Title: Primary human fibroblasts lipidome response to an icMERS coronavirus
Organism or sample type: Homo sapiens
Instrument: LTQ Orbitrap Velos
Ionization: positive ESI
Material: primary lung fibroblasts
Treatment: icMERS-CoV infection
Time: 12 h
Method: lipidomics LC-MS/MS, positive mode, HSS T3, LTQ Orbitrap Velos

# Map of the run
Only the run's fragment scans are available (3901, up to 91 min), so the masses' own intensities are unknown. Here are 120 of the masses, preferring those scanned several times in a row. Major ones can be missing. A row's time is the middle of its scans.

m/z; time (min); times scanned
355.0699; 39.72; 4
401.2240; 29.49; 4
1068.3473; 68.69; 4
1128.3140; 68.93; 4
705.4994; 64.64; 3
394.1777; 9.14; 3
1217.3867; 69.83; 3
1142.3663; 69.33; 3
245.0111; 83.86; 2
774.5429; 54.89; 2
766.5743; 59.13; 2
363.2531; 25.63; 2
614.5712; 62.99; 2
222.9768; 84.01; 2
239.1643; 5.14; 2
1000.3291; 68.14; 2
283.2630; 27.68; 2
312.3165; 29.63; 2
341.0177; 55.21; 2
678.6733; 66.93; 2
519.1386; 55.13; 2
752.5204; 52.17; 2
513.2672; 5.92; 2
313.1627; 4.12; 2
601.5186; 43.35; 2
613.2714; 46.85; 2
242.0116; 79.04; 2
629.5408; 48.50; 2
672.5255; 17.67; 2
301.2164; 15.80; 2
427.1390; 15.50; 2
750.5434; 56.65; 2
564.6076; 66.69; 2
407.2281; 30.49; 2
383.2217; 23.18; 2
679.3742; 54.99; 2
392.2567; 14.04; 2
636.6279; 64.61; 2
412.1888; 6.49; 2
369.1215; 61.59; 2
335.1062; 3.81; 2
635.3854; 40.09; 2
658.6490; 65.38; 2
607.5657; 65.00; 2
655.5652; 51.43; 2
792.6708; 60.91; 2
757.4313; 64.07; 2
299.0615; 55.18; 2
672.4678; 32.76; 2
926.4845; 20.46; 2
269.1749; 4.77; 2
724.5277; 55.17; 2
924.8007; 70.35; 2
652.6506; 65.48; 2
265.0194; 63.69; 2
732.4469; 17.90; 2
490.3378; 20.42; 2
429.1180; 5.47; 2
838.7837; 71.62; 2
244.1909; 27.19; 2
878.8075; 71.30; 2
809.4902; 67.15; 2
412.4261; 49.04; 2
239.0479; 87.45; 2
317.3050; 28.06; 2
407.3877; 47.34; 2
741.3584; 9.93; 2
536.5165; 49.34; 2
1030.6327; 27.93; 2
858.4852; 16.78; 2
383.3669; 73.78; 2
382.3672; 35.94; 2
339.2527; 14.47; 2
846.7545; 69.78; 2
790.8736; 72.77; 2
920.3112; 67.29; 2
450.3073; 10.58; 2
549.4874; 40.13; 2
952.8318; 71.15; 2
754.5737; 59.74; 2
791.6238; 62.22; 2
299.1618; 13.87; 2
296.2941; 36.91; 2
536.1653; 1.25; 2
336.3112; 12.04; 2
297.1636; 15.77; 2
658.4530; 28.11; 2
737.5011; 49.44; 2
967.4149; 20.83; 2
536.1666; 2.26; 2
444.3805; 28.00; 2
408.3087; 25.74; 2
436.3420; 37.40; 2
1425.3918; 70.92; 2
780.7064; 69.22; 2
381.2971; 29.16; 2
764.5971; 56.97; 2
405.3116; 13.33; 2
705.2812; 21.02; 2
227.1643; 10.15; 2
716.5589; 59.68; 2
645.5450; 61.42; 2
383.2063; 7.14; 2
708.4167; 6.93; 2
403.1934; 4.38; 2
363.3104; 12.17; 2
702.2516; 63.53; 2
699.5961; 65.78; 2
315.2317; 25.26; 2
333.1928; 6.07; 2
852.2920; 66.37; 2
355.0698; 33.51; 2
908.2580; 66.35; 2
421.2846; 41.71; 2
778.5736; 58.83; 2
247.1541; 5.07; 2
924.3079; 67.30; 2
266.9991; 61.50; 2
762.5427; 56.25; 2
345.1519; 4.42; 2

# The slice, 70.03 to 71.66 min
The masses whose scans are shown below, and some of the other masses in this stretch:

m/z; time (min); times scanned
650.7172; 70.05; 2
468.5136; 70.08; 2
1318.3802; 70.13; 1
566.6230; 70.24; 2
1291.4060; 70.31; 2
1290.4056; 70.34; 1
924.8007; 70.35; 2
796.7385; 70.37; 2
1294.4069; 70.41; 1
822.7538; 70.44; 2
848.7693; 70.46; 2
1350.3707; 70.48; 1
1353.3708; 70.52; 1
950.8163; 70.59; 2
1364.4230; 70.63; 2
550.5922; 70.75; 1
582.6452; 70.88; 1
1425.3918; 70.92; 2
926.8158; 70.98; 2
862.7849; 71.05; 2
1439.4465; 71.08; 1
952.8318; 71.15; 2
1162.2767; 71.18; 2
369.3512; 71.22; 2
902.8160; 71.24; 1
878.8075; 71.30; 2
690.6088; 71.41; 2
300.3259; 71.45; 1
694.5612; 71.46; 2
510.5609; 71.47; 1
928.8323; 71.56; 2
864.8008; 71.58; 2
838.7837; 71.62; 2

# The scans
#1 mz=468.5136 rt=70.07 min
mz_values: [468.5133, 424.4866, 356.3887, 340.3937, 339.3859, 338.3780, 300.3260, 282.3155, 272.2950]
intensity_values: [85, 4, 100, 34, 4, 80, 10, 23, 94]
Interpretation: Ion formula probably C31H66NO+. Confidence 0.89.
Annotated peaks:
  468.5133 = C31H66NO+ precursor
  424.4866 = C29H62N+ (loss of C2H4O)
  356.3887 = C23H50NO+ (loss of C8H16)
  340.3937 = C23H50N+ (loss of C8H16O)
  338.3780 = C23H48N+ (loss of C8H18O)
  300.3260 = C19H42NO+ (loss of C12H24)
  282.3155 = C19H40N+ (loss of C12H26O)
  272.2950 = C17H38NO+ (loss of C14H28)

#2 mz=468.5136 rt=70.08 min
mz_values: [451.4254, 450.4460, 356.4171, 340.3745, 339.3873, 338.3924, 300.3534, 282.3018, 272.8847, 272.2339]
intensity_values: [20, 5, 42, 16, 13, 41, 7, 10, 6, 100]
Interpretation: Ion formula probably C31H66NO+. This scan alone may not settle the call. Much of the strong signal is not assigned to this ion.

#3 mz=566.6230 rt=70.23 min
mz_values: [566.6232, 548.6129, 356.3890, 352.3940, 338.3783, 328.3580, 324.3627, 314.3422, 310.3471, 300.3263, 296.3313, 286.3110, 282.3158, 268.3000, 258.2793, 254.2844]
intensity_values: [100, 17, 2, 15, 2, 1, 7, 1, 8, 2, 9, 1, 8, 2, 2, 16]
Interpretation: C38H80NO+; most likely C38H79NO as [M+H]+. No structure assigned. Confidence 0.95.
Annotated peaks:
  566.6232 = C38H80NO+ precursor
  548.6129 = C38H78N+ (loss of H2O)
  356.3890 = C23H50NO+
  352.3940 = C24H50N+
  338.3783 = C23H48N+
  328.3580 = C21H46NO+
  324.3627 = C22H46N+
  314.3422 = C20H44NO+
  310.3471 = C21H44N+
  300.3263 = C19H42NO+
  296.3313 = C20H42N+
  286.3110 = C18H40NO+
  282.3158 = C19H40N+
  268.3000 = C18H38N+
  258.2793 = C16H36NO+
  254.2844 = C17H36N+

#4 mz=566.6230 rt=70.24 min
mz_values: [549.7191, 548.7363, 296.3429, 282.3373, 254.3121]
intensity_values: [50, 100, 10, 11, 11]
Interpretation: Composition C38H80NO+; not identified further. This scan alone may not settle the call.

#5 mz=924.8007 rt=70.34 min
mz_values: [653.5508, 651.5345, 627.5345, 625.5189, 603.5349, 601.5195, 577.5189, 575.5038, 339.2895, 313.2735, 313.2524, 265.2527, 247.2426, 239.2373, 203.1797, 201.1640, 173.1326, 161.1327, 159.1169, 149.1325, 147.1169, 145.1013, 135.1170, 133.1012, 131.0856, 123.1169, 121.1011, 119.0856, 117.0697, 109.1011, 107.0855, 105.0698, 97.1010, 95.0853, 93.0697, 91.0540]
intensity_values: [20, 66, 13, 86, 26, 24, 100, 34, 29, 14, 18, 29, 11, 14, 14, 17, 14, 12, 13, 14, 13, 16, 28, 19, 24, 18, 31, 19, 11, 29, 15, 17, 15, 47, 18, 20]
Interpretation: triacylglycerol; TG 56:6; C59H102O6; [M+NH4]+. Sum composition; the individual chains are not resolved.
Annotated peaks:
  653.5508 = C43H73O4+
  651.5345 = C43H71O4+
  627.5345 = C41H71O4+
  625.5189 = C41H69O4+
  603.5349 = C39H71O4+
  601.5195 = C39H69O4+
  577.5189 = C37H69O4+
  575.5038 = C37H67O4+
  339.2895 = C21H39O3+
  313.2735 = C19H37O3+
  313.2524 = C22H33O+
  265.2527 = C18H33O+
  247.2426 = C18H31+
  239.2373 = C16H31O+
  203.1797 = C15H23+
  201.1640 = C15H21+
  173.1326 = C13H17+
  161.1327 = C12H17+
  159.1169 = C12H15+
  149.1325 = C11H17+
  147.1169 = C11H15+
  145.1013 = C11H13+
  135.1170 = C10H15+
  133.1012 = C10H13+
  131.0856 = C10H11+
  123.1169 = C9H15+
  121.1011 = C9H13+
  119.0856 = C9H11+
  117.0697 = C9H9+
  109.1011 = C8H13+
  107.0855 = C8H11+
  105.0698 = C8H9+
  97.1010 = C7H13+
  95.0853 = C7H11+
  93.0697 = C7H9+
  91.0540 = C7H7+

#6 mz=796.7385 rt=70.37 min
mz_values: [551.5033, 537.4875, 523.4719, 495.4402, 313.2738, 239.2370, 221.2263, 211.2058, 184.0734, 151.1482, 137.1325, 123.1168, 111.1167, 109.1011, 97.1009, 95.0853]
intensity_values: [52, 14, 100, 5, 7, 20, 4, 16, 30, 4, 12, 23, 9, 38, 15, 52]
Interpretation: triacylglycerol; TG 46:0; C49H94O6; [M+NH4]+. Only the total of carbons and double bonds is known.
Annotated peaks:
  551.5033 = C35H67O4+
  537.4875 = C34H65O4+
  523.4719 = C33H63O4+
  495.4402 = C31H59O4+
  313.2738 = C19H37O3+
  239.2370 = C16H31O+
  221.2263 = C16H29+
  211.2058 = C14H27O+
  151.1482 = C11H19+
  137.1325 = C10H17+
  123.1168 = C9H15+
  111.1167 = C8H15+
  109.1011 = C8H13+
  97.1009 = C7H13+
  95.0853 = C7H11+

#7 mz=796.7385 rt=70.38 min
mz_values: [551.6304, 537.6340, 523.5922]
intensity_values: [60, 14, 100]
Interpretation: Composition C49H98NO6+; not identified further. This scan alone may not settle the call.

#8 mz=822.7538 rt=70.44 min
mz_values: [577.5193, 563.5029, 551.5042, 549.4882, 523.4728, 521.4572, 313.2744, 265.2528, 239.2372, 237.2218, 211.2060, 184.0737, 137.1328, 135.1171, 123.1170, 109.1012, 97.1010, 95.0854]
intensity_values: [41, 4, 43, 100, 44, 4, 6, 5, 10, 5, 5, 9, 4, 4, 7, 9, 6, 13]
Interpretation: Lipid: TG 48:1 (C51H96O6, [M+NH4]+).
Annotated peaks:
  577.5193 = C37H69O4+
  563.5029 = C36H67O4+
  551.5042 = C35H67O4+
  549.4882 = C35H65O4+
  523.4728 = C33H63O4+
  521.4572 = C33H61O4+
  313.2744 = C19H37O3+
  265.2528 = C18H33O+
  239.2372 = C16H31O+
  237.2218 = C16H29O+
  211.2060 = C14H27O+
  137.1328 = C10H17+
  135.1171 = C10H15+
  123.1170 = C9H15+
  109.1012 = C8H13+
  97.1010 = C7H13+
  95.0854 = C7H11+

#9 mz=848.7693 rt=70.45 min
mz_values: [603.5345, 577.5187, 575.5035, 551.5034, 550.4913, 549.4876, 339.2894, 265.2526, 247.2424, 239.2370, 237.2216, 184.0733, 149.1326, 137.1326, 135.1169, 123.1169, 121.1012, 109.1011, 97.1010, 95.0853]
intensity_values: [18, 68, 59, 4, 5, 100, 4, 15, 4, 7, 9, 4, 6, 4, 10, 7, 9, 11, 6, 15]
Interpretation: Level 3: TG 50:2 | C53H98O6 | [M+NH4]+.
Annotated peaks:
  603.5345 = C39H71O4+
  577.5187 = C37H69O4+
  575.5035 = C37H67O4+
  551.5034 = C35H67O4+
  549.4876 = C35H65O4+
  339.2894 = C21H39O3+
  265.2526 = C18H33O+
  247.2424 = C18H31+
  239.2370 = C16H31O+
  237.2216 = C16H29O+
  149.1326 = C11H17+
  137.1326 = C10H17+
  135.1169 = C10H15+
  123.1169 = C9H15+
  121.1012 = C9H13+
  109.1011 = C8H13+
  97.1010 = C7H13+
  95.0853 = C7H11+

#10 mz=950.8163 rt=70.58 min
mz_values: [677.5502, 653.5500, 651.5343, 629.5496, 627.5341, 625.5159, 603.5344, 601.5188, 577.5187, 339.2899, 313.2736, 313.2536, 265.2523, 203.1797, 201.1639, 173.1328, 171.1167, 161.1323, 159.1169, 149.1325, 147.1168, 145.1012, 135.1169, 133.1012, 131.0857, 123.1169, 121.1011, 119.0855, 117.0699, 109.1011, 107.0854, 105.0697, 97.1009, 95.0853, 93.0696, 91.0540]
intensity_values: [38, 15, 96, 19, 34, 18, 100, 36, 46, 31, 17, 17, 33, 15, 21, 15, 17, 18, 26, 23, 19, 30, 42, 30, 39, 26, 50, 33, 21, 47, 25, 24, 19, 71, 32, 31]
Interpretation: Level 3: TG 58:7 | C61H104O6 | [M+NH4]+. Sum composition; the individual chains are not resolved.
Annotated peaks:
  677.5502 = C45H73O4+
  653.5500 = C43H73O4+
  651.5343 = C43H71O4+
  629.5496 = C41H73O4+
  627.5341 = C41H71O4+
  603.5344 = C39H71O4+
  601.5188 = C39H69O4+
  577.5187 = C37H69O4+
  339.2899 = C21H39O3+
  313.2736 = C19H37O3+
  313.2536 = C22H33O+
  265.2523 = C18H33O+
  203.1797 = C15H23+
  201.1639 = C15H21+
  173.1328 = C13H17+
  171.1167 = C13H15+
  161.1323 = C12H17+
  159.1169 = C12H15+
  149.1325 = C11H17+
  147.1168 = C11H15+
  145.1012 = C11H13+
  135.1169 = C10H15+
  133.1012 = C10H13+
  131.0857 = C10H11+
  123.1169 = C9H15+
  121.1011 = C9H13+
  119.0855 = C9H11+
  117.0699 = C9H9+
  109.1011 = C8H13+
  107.0854 = C8H11+
  105.0697 = C8H9+
  97.1009 = C7H13+
  95.0853 = C7H11+
  93.0696 = C7H9+
  91.0540 = C7H7+

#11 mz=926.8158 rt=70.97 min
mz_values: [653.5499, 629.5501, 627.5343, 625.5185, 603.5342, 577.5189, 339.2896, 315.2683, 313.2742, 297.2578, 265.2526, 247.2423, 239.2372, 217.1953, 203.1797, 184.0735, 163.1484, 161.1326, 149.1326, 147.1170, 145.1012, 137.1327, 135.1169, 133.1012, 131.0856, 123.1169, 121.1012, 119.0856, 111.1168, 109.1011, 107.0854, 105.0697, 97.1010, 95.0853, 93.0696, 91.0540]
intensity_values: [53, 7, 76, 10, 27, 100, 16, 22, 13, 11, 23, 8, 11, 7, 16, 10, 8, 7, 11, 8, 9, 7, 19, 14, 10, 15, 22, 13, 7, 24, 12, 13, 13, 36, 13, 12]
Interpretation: [M+NH4]+ of TG 56:5, C59H104O6 (rule-based lipid annotation).
Annotated peaks:
  653.5499 = C43H73O4+
  629.5501 = C41H73O4+
  627.5343 = C41H71O4+
  625.5185 = C41H69O4+
  603.5342 = C39H71O4+
  577.5189 = C37H69O4+
  339.2896 = C21H39O3+
  315.2683 = C22H35O+
  313.2742 = C19H37O3+
  297.2578 = C22H33+
  265.2526 = C18H33O+
  247.2423 = C18H31+
  239.2372 = C16H31O+
  217.1953 = C16H25+
  203.1797 = C15H23+
  163.1484 = C12H19+
  161.1326 = C12H17+
  149.1326 = C11H17+
  147.1170 = C11H15+
  145.1012 = C11H13+
  137.1327 = C10H17+
  135.1169 = C10H15+
  133.1012 = C10H13+
  131.0856 = C10H11+
  123.1169 = C9H15+
  121.1012 = C9H13+
  119.0856 = C9H11+
  111.1168 = C8H15+
  109.1011 = C8H13+
  107.0854 = C8H11+
  105.0697 = C8H9+
  97.1010 = C7H13+
  95.0853 = C7H11+
  93.0696 = C7H9+
  91.0540 = C7H7+

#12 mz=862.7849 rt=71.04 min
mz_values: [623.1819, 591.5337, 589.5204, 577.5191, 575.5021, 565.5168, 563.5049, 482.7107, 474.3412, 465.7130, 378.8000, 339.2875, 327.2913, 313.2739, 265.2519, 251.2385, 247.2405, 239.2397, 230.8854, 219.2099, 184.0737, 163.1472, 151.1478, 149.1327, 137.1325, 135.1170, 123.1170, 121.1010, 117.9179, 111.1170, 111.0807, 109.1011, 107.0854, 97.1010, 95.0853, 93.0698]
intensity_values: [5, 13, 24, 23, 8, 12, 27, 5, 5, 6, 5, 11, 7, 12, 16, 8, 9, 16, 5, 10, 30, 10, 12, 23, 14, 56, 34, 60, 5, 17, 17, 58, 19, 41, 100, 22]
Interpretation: [M+NH4]+ of TG 51:2, C54H100O6 (rule-based lipid annotation). Only the total of carbons and double bonds is known.
Annotated peaks:
  591.5337 = C38H71O4+
  589.5204 = C38H69O4+
  577.5191 = C37H69O4+
  575.5021 = C37H67O4+
  565.5168 = C36H69O4+
  563.5049 = C36H67O4+
  313.2739 = C19H37O3+
  265.2519 = C18H33O+
  219.2099 = C16H27+
  163.1472 = C12H19+
  151.1478 = C11H19+
  149.1327 = C11H17+
  137.1325 = C10H17+
  135.1170 = C10H15+
  123.1170 = C9H15+
  121.1010 = C9H13+
  111.1170 = C8H15+
  111.0807 = C7H11O+
  109.1011 = C8H13+
  107.0854 = C8H11+
  97.1010 = C7H13+
  95.0853 = C7H11+
  93.0698 = C7H9+

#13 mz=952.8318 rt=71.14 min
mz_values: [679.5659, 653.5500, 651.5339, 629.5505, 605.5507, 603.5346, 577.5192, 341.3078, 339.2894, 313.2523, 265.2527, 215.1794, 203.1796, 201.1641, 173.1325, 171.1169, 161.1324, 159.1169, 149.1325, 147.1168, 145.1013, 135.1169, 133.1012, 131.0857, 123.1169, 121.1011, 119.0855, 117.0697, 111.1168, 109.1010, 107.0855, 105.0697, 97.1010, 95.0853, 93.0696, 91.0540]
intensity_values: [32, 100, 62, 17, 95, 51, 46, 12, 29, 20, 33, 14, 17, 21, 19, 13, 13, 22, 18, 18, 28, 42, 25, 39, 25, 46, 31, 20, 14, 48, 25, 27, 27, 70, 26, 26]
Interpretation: [M+NH4]+ of TG 58:6, C61H106O6 (rule-based lipid annotation).
Annotated peaks:
  679.5659 = C45H75O4+
  653.5500 = C43H73O4+
  651.5339 = C43H71O4+
  629.5505 = C41H73O4+
  605.5507 = C39H73O4+
  603.5346 = C39H71O4+
  577.5192 = C37H69O4+
  341.3078 = C24H39N+•
  339.2894 = C21H39O3+
  313.2523 = C22H33O+
  265.2527 = C18H33O+
  215.1794 = C16H23+
  203.1796 = C15H23+
  201.1641 = C15H21+
  173.1325 = C13H17+
  171.1169 = C13H15+
  161.1324 = C12H17+
  159.1169 = C12H15+
  149.1325 = C11H17+
  147.1168 = C11H15+
  145.1013 = C11H13+
  135.1169 = C10H15+
  133.1012 = C10H13+
  131.0857 = C10H11+
  123.1169 = C9H15+
  121.1011 = C9H13+
  119.0855 = C9H11+
  117.0697 = C9H9+
  111.1168 = C8H15+
  109.1010 = C8H13+
  107.0855 = C8H11+
  105.0697 = C8H9+
  97.1010 = C7H13+
  95.0853 = C7H11+
  93.0696 = C7H9+
  91.0540 = C7H7+

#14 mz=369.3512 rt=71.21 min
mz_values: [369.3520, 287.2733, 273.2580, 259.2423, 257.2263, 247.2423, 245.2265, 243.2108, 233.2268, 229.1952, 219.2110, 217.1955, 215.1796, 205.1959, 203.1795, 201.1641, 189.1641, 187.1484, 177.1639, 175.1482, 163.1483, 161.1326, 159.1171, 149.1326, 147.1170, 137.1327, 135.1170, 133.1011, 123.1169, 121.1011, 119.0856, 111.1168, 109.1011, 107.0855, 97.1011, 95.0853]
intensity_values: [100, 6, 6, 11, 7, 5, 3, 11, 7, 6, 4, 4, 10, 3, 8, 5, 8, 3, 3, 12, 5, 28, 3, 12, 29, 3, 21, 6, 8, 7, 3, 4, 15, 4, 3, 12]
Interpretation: Composition C27H45+; not identified further. Confidence 1.00. Class: Steroids and steroid derivatives.
Annotated peaks:
  369.3520 = C27H45+ precursor
  287.2733 = C21H35+ (loss of C6H10)
  273.2580 = C20H33+ (loss of C7H12)
  259.2423 = C19H31+ (loss of C8H14)
  257.2263 = C19H29+ (loss of C8H16)
  247.2423 = C18H31+ (loss of C9H14)
  245.2265 = C18H29+ (loss of C9H16)
  243.2108 = C18H27+ (loss of C9H18)
  233.2268 = C17H29+ (loss of C10H16)
  229.1952 = C17H25+ (loss of C10H20)
  219.2110 = C16H27+ (loss of C11H18)
  217.1955 = C16H25+ (loss of C11H20)
  215.1796 = C16H23+ (loss of C11H22)
  205.1959 = C15H25+ (loss of C12H20)
  203.1795 = C15H23+ (loss of C12H22)
  201.1641 = C15H21+ (loss of C12H24)
  189.1641 = C14H21+ (loss of C13H24)
  187.1484 = C14H19+ (loss of C13H26)
  177.1639 = C13H21+ (loss of C14H24)
  175.1482 = C13H19+ (loss of C14H26)
  163.1483 = C12H19+
  161.1326 = C12H17+
  159.1171 = C12H15+
  149.1326 = C11H17+
  147.1170 = C11H15+
  137.1327 = C10H17+
  135.1170 = C10H15+
  133.1011 = C10H13+
  123.1169 = C9H15+
  121.1011 = C9H13+
  119.0856 = C9H11+
  111.1168 = C8H15+
  109.1011 = C8H13+
  107.0855 = C8H11+
  97.1011 = C7H13+
  95.0853 = C7H11+

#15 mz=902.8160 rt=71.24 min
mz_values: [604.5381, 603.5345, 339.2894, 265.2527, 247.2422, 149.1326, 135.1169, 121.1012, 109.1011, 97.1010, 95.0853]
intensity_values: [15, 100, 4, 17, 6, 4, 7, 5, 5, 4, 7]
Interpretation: Lipid: TG 54:3 (C57H104O6, [M+NH4]+).
Annotated peaks:
  603.5345 = C39H71O4+
  339.2894 = C21H39O3+
  265.2527 = C18H33O+
  247.2422 = C18H31+
  149.1326 = C11H17+
  135.1169 = C10H15+
  121.1012 = C9H13+
  109.1011 = C8H13+
  97.1010 = C7H13+
  95.0853 = C7H11+

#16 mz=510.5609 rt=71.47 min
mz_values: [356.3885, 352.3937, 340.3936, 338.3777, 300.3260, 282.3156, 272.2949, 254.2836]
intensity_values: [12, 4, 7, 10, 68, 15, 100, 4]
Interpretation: C34H72NO+; most likely C34H72NO as [M]+. No structure assigned. Confidence 0.74.
Ranked candidates for C34H72NO [M]+:
  CCCCCCCCCCCCCCCCC[N+](CCO)(CCCC)CCCCCCCCCCC (in silico) (0.14)
  none of these (0.86)
Annotated peaks:
  356.3885 = C23H50NO+ (loss of C11H22)
  352.3937 = C24H50N+ (loss of C10H22O)
  340.3936 = C23H50N+ (loss of C11H22O)
  338.3777 = C23H48N+ (loss of C11H24O)
  300.3260 = C19H42NO+
  282.3156 = C19H40N+
  272.2949 = C17H38NO+
  254.2836 = C17H36N+

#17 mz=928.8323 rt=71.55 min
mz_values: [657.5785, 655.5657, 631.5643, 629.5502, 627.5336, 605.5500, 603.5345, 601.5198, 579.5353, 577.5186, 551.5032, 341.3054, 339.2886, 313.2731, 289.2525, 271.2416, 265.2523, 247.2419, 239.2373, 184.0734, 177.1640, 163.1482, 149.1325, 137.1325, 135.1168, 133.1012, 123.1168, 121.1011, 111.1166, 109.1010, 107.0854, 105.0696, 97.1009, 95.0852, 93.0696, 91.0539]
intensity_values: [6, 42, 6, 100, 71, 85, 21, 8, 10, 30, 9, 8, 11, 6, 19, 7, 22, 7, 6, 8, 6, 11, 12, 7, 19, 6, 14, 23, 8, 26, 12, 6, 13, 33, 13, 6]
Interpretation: Level 3: TG 56:4 | C59H106O6 | [M+NH4]+.
Annotated peaks:
  655.5657 = C43H75O4+
  631.5643 = C41H75O4+
  629.5502 = C41H73O4+
  627.5336 = C41H71O4+
  605.5500 = C39H73O4+
  603.5345 = C39H71O4+
  601.5198 = C39H69O4+
  579.5353 = C37H71O4+
  577.5186 = C37H69O4+
  551.5032 = C35H67O4+
  341.3054 = C21H41O3+
  339.2886 = C21H39O3+
  313.2731 = C19H37O3+
  289.2525 = C20H33O+
  271.2416 = C20H31+
  265.2523 = C18H33O+
  247.2419 = C18H31+
  239.2373 = C16H31O+
  177.1640 = C13H21+
  163.1482 = C12H19+
  149.1325 = C11H17+
  137.1325 = C10H17+
  135.1168 = C10H15+
  133.1012 = C10H13+
  123.1168 = C9H15+
  121.1011 = C9H13+
  111.1166 = C8H15+
  109.1010 = C8H13+
  107.0854 = C8H11+
  105.0696 = C8H9+
  97.1009 = C7H13+
  95.0852 = C7H11+
  93.0696 = C7H9+
  91.0539 = C7H7+

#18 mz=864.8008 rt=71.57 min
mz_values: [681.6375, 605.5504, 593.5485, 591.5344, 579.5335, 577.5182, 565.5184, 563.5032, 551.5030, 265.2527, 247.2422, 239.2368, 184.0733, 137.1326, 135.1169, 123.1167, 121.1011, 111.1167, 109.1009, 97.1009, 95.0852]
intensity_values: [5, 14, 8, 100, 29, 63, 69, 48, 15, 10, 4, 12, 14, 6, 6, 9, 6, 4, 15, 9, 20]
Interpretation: [M+NH4]+ of TG 51:1, C54H102O6 (rule-based lipid annotation).
Annotated peaks:
  681.6375 = C43H85O5+ (loss of C11H21NO)
  605.5504 = C39H73O4+
  593.5485 = C38H73O4+
  591.5344 = C38H71O4+
  579.5335 = C37H71O4+
  577.5182 = C37H69O4+
  565.5184 = C36H69O4+
  563.5032 = C36H67O4+
  551.5030 = C35H67O4+
  265.2527 = C18H33O+
  247.2422 = C18H31+
  239.2368 = C16H31O+
  137.1326 = C10H17+
  135.1169 = C10H15+
  123.1167 = C9H15+
  121.1011 = C9H13+
  111.1167 = C8H15+
  109.1009 = C8H13+
  97.1009 = C7H13+
  95.0852 = C7H11+

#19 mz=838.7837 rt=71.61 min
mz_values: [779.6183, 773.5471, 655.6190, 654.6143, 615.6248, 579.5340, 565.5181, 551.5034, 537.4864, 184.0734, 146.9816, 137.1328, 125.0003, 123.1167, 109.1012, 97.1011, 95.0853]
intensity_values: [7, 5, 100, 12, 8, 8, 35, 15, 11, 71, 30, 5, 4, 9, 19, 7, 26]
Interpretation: Lipid: TG 49:0 (C52H100O6, [M+NH4]+).
Annotated peaks:
  579.5340 = C37H71O4+
  565.5181 = C36H69O4+
  551.5034 = C35H67O4+
  537.4864 = C34H65O4+
  137.1328 = C10H17+
  123.1167 = C9H15+
  109.1012 = C8H13+
  97.1011 = C7H13+
  95.0853 = C7H11+

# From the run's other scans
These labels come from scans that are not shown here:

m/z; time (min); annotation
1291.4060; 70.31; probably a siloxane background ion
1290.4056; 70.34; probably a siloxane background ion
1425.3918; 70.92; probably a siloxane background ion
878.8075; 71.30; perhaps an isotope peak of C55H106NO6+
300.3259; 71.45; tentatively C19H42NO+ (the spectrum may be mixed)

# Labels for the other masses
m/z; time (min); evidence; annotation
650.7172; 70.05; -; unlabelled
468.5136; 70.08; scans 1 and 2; tentatively C31H66NO+
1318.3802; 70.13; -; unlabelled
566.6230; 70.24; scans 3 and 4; probably C38H79NO [M+H]+
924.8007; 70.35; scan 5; TG 56:6, C59H102O6 [M+NH4]+
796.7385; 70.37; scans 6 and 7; TG 46:0, C49H94O6 [M+NH4]+
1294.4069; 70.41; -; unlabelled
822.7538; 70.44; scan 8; TG 48:1, C51H96O6 [M+NH4]+
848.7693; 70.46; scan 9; TG 50:2, C53H98O6 [M+NH4]+
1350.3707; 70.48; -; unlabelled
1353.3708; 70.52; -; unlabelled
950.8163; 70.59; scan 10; TG 58:7, C61H104O6 [M+NH4]+
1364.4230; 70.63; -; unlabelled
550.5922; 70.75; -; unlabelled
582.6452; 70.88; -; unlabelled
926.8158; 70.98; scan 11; TG 56:5, C59H104O6 [M+NH4]+
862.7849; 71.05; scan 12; TG 51:2, C54H100O6 [M+NH4]+
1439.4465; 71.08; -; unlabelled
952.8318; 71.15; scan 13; TG 58:6, C61H106O6 [M+NH4]+
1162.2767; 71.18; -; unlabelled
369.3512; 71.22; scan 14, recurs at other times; C27H45+ (perhaps background, or a peak's tail)
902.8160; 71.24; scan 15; TG 54:3, C57H104O6 [M+NH4]+
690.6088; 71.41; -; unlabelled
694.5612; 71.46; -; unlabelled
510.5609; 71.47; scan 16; probably C34H72NO [M]+
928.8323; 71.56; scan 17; TG 56:4, C59H106O6 [M+NH4]+
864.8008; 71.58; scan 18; TG 51:1, C54H102O6 [M+NH4]+
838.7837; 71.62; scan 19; TG 49:0, C52H100O6 [M+NH4]+